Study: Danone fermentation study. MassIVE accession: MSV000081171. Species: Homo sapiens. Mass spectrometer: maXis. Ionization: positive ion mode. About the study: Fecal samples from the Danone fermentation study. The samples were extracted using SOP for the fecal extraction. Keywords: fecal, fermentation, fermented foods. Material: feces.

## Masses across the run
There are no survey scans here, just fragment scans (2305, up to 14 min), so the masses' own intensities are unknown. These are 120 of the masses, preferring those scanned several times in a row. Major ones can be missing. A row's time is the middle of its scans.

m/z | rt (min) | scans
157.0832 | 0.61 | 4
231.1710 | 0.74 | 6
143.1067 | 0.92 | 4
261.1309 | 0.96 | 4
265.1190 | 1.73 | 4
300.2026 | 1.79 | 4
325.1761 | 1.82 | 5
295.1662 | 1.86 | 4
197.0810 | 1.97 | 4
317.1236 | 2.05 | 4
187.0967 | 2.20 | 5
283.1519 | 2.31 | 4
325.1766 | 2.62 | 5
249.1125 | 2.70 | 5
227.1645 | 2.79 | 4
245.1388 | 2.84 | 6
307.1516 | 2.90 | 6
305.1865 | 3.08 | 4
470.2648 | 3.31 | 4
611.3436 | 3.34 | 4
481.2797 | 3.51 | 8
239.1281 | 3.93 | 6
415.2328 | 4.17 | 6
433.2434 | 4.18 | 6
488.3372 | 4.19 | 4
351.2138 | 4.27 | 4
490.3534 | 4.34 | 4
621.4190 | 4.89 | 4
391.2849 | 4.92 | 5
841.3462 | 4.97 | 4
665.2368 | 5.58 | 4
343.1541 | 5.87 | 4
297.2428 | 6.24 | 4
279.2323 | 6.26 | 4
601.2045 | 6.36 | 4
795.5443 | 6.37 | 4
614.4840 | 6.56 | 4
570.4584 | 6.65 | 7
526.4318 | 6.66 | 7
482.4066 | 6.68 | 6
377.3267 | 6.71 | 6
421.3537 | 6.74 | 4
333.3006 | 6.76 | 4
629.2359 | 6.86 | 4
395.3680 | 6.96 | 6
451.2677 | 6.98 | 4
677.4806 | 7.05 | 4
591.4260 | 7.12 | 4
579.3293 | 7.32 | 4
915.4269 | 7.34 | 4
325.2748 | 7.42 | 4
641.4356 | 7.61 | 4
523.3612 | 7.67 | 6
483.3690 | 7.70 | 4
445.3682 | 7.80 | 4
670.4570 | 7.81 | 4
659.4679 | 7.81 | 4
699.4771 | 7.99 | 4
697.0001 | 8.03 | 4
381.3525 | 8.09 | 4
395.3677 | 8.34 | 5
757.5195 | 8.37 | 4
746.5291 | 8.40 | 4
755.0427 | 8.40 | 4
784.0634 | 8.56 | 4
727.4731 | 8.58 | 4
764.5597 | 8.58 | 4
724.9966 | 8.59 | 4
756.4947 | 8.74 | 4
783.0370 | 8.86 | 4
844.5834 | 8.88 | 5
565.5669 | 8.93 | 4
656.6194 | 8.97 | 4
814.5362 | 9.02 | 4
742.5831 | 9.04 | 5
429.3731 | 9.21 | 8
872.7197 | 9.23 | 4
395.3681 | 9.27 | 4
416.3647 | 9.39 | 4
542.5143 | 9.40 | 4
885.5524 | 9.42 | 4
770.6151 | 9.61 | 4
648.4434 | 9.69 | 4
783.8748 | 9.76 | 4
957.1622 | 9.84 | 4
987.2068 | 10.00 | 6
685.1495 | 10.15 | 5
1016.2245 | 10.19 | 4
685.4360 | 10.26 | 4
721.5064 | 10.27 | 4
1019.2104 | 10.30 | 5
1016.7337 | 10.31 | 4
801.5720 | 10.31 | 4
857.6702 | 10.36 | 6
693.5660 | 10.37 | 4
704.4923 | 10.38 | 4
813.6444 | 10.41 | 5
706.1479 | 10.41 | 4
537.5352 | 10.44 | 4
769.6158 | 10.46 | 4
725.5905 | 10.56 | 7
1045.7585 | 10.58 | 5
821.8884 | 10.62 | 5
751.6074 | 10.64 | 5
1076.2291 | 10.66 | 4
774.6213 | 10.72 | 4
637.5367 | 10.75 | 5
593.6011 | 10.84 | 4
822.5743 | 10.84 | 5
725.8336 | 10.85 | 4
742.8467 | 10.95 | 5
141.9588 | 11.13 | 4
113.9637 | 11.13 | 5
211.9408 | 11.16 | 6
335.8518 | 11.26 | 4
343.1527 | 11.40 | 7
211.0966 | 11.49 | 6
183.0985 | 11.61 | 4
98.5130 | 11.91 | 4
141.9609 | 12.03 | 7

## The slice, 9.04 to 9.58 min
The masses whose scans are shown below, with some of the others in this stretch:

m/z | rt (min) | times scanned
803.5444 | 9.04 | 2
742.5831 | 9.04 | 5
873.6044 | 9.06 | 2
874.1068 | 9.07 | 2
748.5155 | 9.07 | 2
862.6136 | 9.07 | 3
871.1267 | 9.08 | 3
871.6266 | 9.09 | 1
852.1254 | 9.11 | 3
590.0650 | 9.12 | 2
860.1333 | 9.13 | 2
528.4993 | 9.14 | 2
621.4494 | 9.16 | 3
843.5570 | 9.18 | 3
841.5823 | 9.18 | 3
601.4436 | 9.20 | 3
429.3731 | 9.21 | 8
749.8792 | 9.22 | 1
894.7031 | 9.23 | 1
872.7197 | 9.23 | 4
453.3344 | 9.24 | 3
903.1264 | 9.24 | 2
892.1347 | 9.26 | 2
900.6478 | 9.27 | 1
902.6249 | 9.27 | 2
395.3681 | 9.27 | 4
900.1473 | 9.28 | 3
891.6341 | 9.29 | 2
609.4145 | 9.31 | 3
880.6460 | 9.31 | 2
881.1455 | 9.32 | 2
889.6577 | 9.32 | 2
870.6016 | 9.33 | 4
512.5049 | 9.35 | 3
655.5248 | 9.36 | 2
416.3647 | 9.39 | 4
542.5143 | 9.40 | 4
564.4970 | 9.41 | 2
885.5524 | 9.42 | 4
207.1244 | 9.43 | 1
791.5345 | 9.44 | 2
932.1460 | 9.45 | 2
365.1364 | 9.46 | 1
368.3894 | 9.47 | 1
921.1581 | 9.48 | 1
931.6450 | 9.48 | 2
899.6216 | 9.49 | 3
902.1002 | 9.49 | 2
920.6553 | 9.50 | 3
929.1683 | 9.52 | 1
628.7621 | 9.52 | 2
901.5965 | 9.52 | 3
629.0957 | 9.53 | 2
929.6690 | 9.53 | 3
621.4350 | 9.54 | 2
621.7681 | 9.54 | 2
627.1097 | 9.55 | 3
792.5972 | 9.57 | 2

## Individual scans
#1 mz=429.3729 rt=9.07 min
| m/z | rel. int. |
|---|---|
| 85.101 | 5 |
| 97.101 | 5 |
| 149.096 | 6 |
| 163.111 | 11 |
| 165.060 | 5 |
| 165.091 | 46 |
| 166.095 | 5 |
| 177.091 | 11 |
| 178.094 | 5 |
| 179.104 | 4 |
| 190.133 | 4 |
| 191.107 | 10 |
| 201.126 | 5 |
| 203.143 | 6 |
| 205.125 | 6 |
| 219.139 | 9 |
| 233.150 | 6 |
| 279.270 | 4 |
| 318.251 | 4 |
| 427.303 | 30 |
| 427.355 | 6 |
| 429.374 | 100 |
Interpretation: Ion formula C29H49O2+; adduct and structure open.
Peak assignments: m/z 85.101 C6H13+; m/z 97.101 C7H13+; m/z 149.096 C10H13O+; m/z 163.111 C11H15O+; m/z 165.091 C10H13O2+; m/z 177.091 C11H13O2+; m/z 191.107 C12H15O2+; m/z 203.143 C14H19O+; m/z 219.139 C14H19O2+; m/z 429.374 C29H49O2+ precursor

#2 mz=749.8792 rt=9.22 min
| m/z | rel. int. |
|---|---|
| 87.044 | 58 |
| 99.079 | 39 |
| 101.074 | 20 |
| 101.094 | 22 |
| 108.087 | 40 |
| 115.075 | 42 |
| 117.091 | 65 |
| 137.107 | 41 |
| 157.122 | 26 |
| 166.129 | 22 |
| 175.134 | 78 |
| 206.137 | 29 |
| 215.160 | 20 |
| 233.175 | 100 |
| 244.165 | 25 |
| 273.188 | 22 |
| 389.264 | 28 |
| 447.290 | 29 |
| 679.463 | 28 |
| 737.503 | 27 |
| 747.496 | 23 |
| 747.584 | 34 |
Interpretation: By mass alone: 137.107 C8H13N2+, 87.044 C4H7O2+. Formula: undetermined. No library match.

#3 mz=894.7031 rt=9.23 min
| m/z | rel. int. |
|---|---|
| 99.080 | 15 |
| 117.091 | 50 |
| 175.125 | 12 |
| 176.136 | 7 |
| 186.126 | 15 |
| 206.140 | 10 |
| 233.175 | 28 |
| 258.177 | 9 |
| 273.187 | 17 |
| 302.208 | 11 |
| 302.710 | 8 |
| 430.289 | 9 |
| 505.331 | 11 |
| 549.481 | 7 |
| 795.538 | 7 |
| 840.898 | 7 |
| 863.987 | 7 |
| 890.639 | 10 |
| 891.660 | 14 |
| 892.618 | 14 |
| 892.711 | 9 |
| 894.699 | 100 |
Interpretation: Ion formula C50H97NNaO10+; adduct and structure open. This ion alone may not settle the call.

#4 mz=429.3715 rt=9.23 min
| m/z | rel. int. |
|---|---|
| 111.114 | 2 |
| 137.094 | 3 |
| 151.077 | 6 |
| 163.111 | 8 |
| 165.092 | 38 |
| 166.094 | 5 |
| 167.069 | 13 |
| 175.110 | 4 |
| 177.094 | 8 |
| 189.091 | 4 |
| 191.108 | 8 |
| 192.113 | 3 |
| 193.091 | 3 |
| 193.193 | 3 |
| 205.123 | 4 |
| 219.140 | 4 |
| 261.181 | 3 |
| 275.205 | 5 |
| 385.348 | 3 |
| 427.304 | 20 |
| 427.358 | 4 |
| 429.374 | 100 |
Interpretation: Ion formula C29H49O2+; adduct and structure open.

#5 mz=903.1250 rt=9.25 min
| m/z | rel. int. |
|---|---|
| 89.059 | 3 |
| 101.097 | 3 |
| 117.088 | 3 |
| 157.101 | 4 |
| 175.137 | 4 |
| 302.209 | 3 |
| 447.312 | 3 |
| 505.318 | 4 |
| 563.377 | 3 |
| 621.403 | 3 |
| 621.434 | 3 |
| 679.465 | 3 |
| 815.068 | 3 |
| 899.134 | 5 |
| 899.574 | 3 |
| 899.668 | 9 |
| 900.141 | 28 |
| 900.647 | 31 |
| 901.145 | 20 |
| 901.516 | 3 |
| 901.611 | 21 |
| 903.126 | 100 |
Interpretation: By mass alone: 157.101 C12H13+, 89.059 C4H9O2+. Formula: undetermined. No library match.

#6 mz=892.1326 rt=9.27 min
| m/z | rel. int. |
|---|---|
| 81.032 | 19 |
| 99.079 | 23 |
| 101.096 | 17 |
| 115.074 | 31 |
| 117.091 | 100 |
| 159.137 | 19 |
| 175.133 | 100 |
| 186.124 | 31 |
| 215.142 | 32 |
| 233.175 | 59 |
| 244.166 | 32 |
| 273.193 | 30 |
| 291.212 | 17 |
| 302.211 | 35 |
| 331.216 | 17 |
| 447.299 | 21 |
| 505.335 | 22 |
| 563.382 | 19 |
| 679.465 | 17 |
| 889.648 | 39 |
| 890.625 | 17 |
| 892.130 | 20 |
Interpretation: By mass alone: 117.091 C6H13O2+, 101.096 C6H13O+. Formula: undetermined. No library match.

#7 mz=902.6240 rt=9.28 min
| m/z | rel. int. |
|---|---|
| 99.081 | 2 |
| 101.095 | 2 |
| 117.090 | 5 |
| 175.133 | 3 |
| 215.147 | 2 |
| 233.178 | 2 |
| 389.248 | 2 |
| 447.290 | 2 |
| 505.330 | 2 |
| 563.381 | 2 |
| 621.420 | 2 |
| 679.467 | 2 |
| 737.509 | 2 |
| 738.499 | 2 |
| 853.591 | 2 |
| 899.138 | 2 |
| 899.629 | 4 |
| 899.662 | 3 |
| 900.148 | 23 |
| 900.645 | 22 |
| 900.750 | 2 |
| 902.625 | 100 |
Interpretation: By mass alone: 99.081 C6H11O+. Formula: undetermined. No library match.

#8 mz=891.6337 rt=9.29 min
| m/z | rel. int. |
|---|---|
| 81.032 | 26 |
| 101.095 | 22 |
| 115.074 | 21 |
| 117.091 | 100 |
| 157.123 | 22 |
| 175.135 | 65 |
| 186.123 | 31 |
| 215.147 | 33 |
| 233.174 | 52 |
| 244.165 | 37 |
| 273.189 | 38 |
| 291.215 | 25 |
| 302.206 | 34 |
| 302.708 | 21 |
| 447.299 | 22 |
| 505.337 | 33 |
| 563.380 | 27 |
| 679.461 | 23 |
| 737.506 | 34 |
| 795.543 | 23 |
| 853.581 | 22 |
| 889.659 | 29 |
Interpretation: By mass alone: 157.123 C9H17O2+, 117.091 C6H13O2+. Formula: undetermined. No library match.

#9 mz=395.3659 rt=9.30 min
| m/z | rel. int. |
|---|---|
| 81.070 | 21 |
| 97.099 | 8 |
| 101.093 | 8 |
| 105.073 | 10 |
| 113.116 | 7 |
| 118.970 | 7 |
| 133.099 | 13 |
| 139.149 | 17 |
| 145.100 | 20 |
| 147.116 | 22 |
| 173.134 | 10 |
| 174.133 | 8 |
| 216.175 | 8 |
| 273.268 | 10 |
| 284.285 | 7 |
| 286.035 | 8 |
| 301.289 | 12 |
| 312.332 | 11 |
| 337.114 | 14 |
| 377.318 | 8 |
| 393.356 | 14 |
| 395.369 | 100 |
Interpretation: Ion formula C29H47+; adduct and structure open. This scan alone may not settle the call.

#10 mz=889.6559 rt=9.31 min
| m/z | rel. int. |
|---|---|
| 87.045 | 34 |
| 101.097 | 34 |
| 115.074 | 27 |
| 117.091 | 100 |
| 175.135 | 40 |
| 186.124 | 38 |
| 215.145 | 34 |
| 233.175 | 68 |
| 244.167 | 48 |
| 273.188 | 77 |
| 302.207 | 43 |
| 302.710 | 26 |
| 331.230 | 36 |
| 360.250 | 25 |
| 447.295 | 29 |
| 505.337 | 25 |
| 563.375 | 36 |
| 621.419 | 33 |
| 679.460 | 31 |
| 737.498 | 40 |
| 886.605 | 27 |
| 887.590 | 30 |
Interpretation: By mass alone: 101.097 C6H13O+, 87.045 C4H7O2+. Formula: undetermined. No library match.

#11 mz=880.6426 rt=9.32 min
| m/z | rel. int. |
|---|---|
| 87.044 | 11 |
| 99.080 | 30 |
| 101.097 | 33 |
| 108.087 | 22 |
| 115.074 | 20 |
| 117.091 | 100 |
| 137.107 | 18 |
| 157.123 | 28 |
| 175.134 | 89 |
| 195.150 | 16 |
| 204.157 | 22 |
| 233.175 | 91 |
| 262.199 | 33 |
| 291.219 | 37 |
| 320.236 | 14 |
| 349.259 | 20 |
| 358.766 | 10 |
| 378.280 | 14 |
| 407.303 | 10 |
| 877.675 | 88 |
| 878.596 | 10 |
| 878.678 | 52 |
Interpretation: By mass alone: 157.123 C9H17O2+, 137.107 C8H13N2+, 101.097 C6H13O+, 87.044 C4H7O2+. Formula: undetermined. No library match.

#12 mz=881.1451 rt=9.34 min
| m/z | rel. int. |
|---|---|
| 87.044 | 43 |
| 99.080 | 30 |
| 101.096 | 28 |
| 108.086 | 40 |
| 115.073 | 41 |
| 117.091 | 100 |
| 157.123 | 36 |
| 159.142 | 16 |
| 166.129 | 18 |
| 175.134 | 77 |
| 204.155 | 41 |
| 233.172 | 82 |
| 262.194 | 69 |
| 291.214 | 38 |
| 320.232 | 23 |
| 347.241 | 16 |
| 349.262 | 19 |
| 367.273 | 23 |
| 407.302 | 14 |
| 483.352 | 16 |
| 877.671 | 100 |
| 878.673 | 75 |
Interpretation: By mass alone: 157.123 C9H17O2+, 117.091 C6H13O2+, 101.096 C6H13O+, 87.044 C4H7O2+. Formula: undetermined. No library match.

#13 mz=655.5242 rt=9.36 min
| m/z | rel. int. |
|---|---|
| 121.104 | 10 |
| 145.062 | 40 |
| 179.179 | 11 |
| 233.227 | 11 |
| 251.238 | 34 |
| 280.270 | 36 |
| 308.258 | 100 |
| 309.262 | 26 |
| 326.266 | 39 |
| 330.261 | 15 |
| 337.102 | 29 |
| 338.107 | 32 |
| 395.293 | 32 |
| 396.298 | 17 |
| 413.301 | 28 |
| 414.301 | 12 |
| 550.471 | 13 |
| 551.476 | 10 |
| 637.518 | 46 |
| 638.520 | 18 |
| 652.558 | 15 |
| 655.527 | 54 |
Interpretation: Likely formula C37H70N2O7 ([M+H]+, ion C37H71N2O7+).
Candidates for C37H70N2O7 [M+H]+, with the chance of each: 0.21 CC(C)CCCCCCCCCCCC(=O)OC(CCCCCCCCCCCC(C)C)CC(=O)NCC(=O)NC(CO)C(=O)O; 0.16 NAGlySer 15:0/17:0, CCCCCCCCCCCCCCC(=O)OC(CCCCCCCC)CCCCCCCC(=O)NCC(=O)NC(CO)C(=O)O; 0.06 CCCC(C)CCCCCCCCCC(CC(=O)NCC(=O)NC(CO)C(=O)O)OC(=O)CCCCCCCCCCCC(C)C; 0.03 CCCCCCCCCCCCCCCCCCCCC(=O)OC(CCCC)CCCCCC(=O)NCC(=O)NC(CO)C(=O)O; 0.54 not listed
Peak assignments: m/z 179.179 C13H23+; m/z 233.227 C17H29+; m/z 251.238 C17H31O+; m/z 308.258 C19H34NO2+; m/z 395.293 C22H39N2O4+; m/z 396.298 C19H42NO7+; m/z 413.301 C22H41N2O5+; m/z 551.476 C33H63N2O4+; m/z 637.518 C37H69N2O6+ (loss of H2O); m/z 655.527 C37H71N2O7+ precursor

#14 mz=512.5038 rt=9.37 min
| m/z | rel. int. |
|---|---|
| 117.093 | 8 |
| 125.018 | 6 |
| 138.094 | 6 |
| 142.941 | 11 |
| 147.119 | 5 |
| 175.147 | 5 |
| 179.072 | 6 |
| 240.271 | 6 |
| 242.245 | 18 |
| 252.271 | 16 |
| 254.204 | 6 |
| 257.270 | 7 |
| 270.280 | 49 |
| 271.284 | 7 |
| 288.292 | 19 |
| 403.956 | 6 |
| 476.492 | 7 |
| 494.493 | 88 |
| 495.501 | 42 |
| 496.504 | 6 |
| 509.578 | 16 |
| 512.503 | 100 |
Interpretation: Tentative composition C32H66NO3+. This scan alone may not settle the call.
Peak assignments: m/z 175.147 C13H19+; m/z 270.280 C17H36NO+; m/z 494.493 C32H64NO2+ (loss of H2O); m/z 512.503 C32H66NO3+ precursor

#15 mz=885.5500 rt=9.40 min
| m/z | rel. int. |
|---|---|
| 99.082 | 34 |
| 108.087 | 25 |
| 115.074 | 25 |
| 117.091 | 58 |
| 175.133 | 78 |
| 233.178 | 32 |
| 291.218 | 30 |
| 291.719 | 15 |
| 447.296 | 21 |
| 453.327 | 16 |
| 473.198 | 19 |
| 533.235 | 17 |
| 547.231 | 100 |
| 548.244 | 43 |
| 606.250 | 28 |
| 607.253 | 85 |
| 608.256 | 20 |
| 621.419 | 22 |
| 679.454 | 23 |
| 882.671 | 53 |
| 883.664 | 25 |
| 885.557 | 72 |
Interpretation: Likely formula C55H72N4O6 ([M+H]+, ion C55H73N4O6+).
Candidates for C55H72N4O6 [M+H]+, with the chance of each: 0.16 C=CC1=C(C)C2=NC1=CC1=NC(=C(CC)C1=CO)C=c1[nH]c3c(c1C)C(=O)C(C(=O)OC)C=3C1=NC(=C2)C(C)C1CCC(=O)OCC=C(C)CCCC(C)CCCC(C)CCCC(C)C; 0.07 C=CC1=C(C)C2=NC1=CC1=NC(=CC3=NC4=C(C5=NC(=C2)C(C)C5CCC(=O)OCC=C(C)CCCC(C)CCCC(C)CCCC(C)C)C(O)(C(=O)OC)C(=O)C4=C3C)C(CC)=C1C; 0.03 C=CC1=C2C=C3N=C(C=c4[nH]c5c(c4C)C(=O)C(C(=O)OC)C=5C4=NC(=CC(=N2)C1=CO)C(C)C4CCC(=O)OCC=C(C)CCCC(C)CCCC(C)CCCC(C)C)C(CC)=C3C; 0.74 not listed
Peak assignments: m/z 117.091 C6H13O2+; m/z 175.133 C9H19O3+; m/z 233.178 C15H23NO+•; m/z 447.296 C24H39N4O4+; m/z 453.327 C32H41N2+; m/z 533.235 C35H33O5+; m/z 548.244 C35H34NO5+; m/z 606.250 C35H34N4O6+•; m/z 607.253 C35H35N4O6+; m/z 679.454 C49H59O2+; m/z 885.557 C55H73N4O6+ precursor

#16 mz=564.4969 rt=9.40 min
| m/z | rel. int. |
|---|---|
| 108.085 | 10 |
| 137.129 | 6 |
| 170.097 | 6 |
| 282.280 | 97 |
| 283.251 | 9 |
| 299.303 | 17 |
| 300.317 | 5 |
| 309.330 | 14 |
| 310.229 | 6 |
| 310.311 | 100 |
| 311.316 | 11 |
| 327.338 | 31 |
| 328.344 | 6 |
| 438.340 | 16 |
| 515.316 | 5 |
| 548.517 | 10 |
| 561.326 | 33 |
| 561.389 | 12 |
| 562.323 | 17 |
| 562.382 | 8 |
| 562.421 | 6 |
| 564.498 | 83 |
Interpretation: Tentative composition C35H66NO4+. This scan alone may not settle the call.
Candidates for C35H65NO4 [M+H]+, with the chance of each: 0.10 CCCCCCCCCCCCCC=CC(O)C1COC(=O)N1C(=O)CCCCCCCCCCCCCCC; 0.90 not listed
Peak assignments: m/z 170.097 C12H12N+; m/z 282.280 C18H36NO+; m/z 310.311 C20H40NO+; m/z 564.498 C35H66NO4+ precursor

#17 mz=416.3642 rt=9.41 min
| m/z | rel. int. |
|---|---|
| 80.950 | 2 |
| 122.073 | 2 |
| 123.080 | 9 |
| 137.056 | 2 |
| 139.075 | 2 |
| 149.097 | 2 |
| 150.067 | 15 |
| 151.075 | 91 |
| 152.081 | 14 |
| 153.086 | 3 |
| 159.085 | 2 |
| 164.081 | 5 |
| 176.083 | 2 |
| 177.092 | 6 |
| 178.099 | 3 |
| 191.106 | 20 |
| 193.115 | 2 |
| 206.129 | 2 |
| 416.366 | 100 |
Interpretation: Candidate ion formulas, none certain: C26H46N3O+, score 0.35. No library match.

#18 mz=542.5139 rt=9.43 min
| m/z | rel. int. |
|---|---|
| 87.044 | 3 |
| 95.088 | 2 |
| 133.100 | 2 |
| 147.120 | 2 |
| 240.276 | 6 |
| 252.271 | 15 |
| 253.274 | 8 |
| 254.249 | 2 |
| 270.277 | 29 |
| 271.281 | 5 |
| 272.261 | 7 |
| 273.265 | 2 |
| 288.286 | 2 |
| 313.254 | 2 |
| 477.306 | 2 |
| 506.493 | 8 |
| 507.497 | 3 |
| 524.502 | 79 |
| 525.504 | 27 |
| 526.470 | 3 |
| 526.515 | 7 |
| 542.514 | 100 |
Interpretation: Tentatively the lipid Cer 33:0;O3 (C33H67NO4, [M+H]+). This scan alone may not settle the call.
Peak assignments: m/z 87.044 C4H7O2+; m/z 506.493 C33H64NO2+ (loss of 2 H2O); m/z 524.502 C33H66NO3+ (loss of H2O); m/z 542.514 C33H68NO4+ precursor

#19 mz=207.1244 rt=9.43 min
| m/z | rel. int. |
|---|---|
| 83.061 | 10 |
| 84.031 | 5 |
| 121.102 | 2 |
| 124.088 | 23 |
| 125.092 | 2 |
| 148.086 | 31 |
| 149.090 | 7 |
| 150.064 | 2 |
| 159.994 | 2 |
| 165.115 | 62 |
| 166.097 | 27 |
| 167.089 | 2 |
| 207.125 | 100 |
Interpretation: Ion formula C10H15N4O+; adduct and structure open.

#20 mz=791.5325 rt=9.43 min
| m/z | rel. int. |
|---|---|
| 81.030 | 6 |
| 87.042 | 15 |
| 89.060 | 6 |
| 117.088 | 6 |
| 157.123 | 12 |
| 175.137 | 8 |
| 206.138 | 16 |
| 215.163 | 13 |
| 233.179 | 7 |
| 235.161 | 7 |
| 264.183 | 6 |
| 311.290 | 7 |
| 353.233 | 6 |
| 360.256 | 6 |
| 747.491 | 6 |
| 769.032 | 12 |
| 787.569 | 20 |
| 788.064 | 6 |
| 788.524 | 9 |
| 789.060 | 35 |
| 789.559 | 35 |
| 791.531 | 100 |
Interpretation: By mass alone: 157.123 C9H17O2+, 89.060 C4H9O2+. Often a marker: 89.060 (polyethylene glycol unit); isomers are possible. Formula: undetermined. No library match.

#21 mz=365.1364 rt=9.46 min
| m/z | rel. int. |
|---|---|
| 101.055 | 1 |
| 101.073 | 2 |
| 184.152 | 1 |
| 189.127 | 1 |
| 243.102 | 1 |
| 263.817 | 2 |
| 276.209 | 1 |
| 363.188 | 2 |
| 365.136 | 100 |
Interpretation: Tentative composition C20H22NaO5+. This scan alone may not settle the call.

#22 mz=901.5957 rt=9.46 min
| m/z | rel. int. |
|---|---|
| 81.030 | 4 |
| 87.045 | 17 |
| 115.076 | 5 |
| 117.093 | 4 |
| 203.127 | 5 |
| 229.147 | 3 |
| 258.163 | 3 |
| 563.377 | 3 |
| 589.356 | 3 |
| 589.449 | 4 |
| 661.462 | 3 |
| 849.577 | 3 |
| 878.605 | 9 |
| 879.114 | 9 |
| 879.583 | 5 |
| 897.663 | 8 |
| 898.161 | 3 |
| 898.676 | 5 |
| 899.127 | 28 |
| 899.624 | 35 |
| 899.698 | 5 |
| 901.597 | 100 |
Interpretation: By mass alone: 87.045 C4H7O2+. Formula: undetermined. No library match.

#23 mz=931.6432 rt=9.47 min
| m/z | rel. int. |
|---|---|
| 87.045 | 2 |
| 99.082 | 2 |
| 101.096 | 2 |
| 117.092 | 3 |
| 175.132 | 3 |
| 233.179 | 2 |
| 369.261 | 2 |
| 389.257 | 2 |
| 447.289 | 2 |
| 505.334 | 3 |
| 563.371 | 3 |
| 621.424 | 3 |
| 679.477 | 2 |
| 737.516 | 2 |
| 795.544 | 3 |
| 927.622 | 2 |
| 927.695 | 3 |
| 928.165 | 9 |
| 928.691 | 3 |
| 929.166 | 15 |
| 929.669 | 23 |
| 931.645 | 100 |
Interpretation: By mass alone: 117.092 C6H13O2+, 101.096 C6H13O+, 87.045 C4H7O2+. Formula: undetermined. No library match.

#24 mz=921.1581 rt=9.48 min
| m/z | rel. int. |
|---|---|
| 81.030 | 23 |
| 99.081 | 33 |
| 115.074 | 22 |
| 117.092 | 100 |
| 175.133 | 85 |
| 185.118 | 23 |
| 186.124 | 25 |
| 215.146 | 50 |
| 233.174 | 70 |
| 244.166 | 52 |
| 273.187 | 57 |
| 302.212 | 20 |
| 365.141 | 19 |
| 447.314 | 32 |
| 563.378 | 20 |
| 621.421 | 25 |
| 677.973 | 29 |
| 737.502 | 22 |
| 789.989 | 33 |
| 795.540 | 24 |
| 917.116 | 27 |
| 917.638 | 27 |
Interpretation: By mass alone: 117.092 C6H13O2+. Formula: undetermined. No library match.

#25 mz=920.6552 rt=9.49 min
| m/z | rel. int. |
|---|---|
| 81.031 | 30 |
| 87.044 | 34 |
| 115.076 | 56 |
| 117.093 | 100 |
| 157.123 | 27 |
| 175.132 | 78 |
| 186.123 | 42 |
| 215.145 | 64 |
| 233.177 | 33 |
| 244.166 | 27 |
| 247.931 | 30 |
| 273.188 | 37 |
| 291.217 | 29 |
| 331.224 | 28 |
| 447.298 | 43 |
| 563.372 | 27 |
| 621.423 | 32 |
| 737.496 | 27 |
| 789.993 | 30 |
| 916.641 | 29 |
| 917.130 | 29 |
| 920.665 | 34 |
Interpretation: By mass alone: 157.123 C9H17O2+, 115.076 C6H11O2+, 87.044 C4H7O2+. Formula: undetermined. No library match.

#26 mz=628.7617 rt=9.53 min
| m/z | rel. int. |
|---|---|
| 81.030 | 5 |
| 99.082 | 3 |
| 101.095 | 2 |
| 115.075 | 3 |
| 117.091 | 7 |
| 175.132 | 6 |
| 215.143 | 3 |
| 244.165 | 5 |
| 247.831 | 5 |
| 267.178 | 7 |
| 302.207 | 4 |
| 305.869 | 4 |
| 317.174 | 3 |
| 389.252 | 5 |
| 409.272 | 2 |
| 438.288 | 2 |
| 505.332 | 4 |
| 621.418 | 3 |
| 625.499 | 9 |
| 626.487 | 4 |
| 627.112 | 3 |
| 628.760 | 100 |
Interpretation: Likely inorganic or metal-containing ion. This scan alone may not settle the call.

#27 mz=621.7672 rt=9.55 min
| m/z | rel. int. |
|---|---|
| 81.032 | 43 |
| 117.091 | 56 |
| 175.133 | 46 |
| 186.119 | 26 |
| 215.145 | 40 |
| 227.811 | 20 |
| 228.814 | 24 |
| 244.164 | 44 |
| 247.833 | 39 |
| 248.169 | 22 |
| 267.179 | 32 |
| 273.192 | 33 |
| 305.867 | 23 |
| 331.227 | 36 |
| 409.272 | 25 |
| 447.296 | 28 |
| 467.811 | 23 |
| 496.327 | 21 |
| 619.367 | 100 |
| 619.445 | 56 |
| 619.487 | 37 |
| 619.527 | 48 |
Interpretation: Formula: undetermined. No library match.

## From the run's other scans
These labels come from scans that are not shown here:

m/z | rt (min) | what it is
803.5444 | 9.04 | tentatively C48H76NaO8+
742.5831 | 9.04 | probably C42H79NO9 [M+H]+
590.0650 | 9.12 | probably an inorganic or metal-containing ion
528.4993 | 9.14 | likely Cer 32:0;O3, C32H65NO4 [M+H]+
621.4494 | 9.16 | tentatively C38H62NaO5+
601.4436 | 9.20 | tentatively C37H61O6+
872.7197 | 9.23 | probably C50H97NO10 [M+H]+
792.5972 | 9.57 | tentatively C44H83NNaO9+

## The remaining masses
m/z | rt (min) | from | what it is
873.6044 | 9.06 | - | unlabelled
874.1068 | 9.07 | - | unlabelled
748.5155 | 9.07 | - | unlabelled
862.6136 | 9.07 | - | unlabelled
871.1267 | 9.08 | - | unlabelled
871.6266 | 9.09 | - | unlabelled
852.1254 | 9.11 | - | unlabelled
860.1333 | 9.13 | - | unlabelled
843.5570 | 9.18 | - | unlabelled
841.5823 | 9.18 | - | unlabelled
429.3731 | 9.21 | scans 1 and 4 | C29H49O2+
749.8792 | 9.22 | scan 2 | unlabelled
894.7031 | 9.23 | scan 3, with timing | probably [M+Na]+ of the molecule that gives 872.7197 (C50H97NO10)
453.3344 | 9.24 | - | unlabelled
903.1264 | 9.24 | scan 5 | unlabelled
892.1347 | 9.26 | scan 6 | unlabelled
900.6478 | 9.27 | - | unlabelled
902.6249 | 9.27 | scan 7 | unlabelled
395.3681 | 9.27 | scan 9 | probably C29H47+
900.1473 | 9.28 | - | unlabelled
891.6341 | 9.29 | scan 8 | unlabelled
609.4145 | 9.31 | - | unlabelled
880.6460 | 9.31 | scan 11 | unlabelled
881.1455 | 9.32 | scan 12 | unlabelled
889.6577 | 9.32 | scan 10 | unlabelled
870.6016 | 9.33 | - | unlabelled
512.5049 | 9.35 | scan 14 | tentatively C32H66NO3+
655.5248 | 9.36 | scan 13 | probably C37H70N2O7 [M+H]+
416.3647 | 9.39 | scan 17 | unlabelled
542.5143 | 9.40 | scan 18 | tentatively Cer 33:0;O3, C33H67NO4 [M+H]+
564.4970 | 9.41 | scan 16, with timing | tentatively C35H66NO4+, though it may just be [M+Na]+ of the molecule that gives 542.5143 (tentatively Cer 33:0;O3)
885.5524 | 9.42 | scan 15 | probably C55H72N4O6 [M+H]+
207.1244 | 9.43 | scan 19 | probably C10H15N4O+
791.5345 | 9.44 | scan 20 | unlabelled
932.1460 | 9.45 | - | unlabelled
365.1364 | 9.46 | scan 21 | tentatively C20H22NaO5+
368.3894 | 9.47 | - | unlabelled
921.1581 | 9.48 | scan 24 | unlabelled
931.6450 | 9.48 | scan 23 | unlabelled
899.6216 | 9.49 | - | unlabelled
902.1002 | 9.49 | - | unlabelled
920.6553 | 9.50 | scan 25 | unlabelled
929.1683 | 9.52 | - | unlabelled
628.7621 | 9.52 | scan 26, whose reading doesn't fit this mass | unlabelled
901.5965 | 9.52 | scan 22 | unlabelled
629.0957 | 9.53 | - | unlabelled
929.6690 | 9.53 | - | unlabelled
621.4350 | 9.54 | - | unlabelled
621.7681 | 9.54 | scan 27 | unlabelled
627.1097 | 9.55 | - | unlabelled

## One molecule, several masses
- At 9.23 min, 2 masses probably come from one molecule, C50H97NO10: 872.7197 [M+H]+ and 894.7031 [M+Na]+.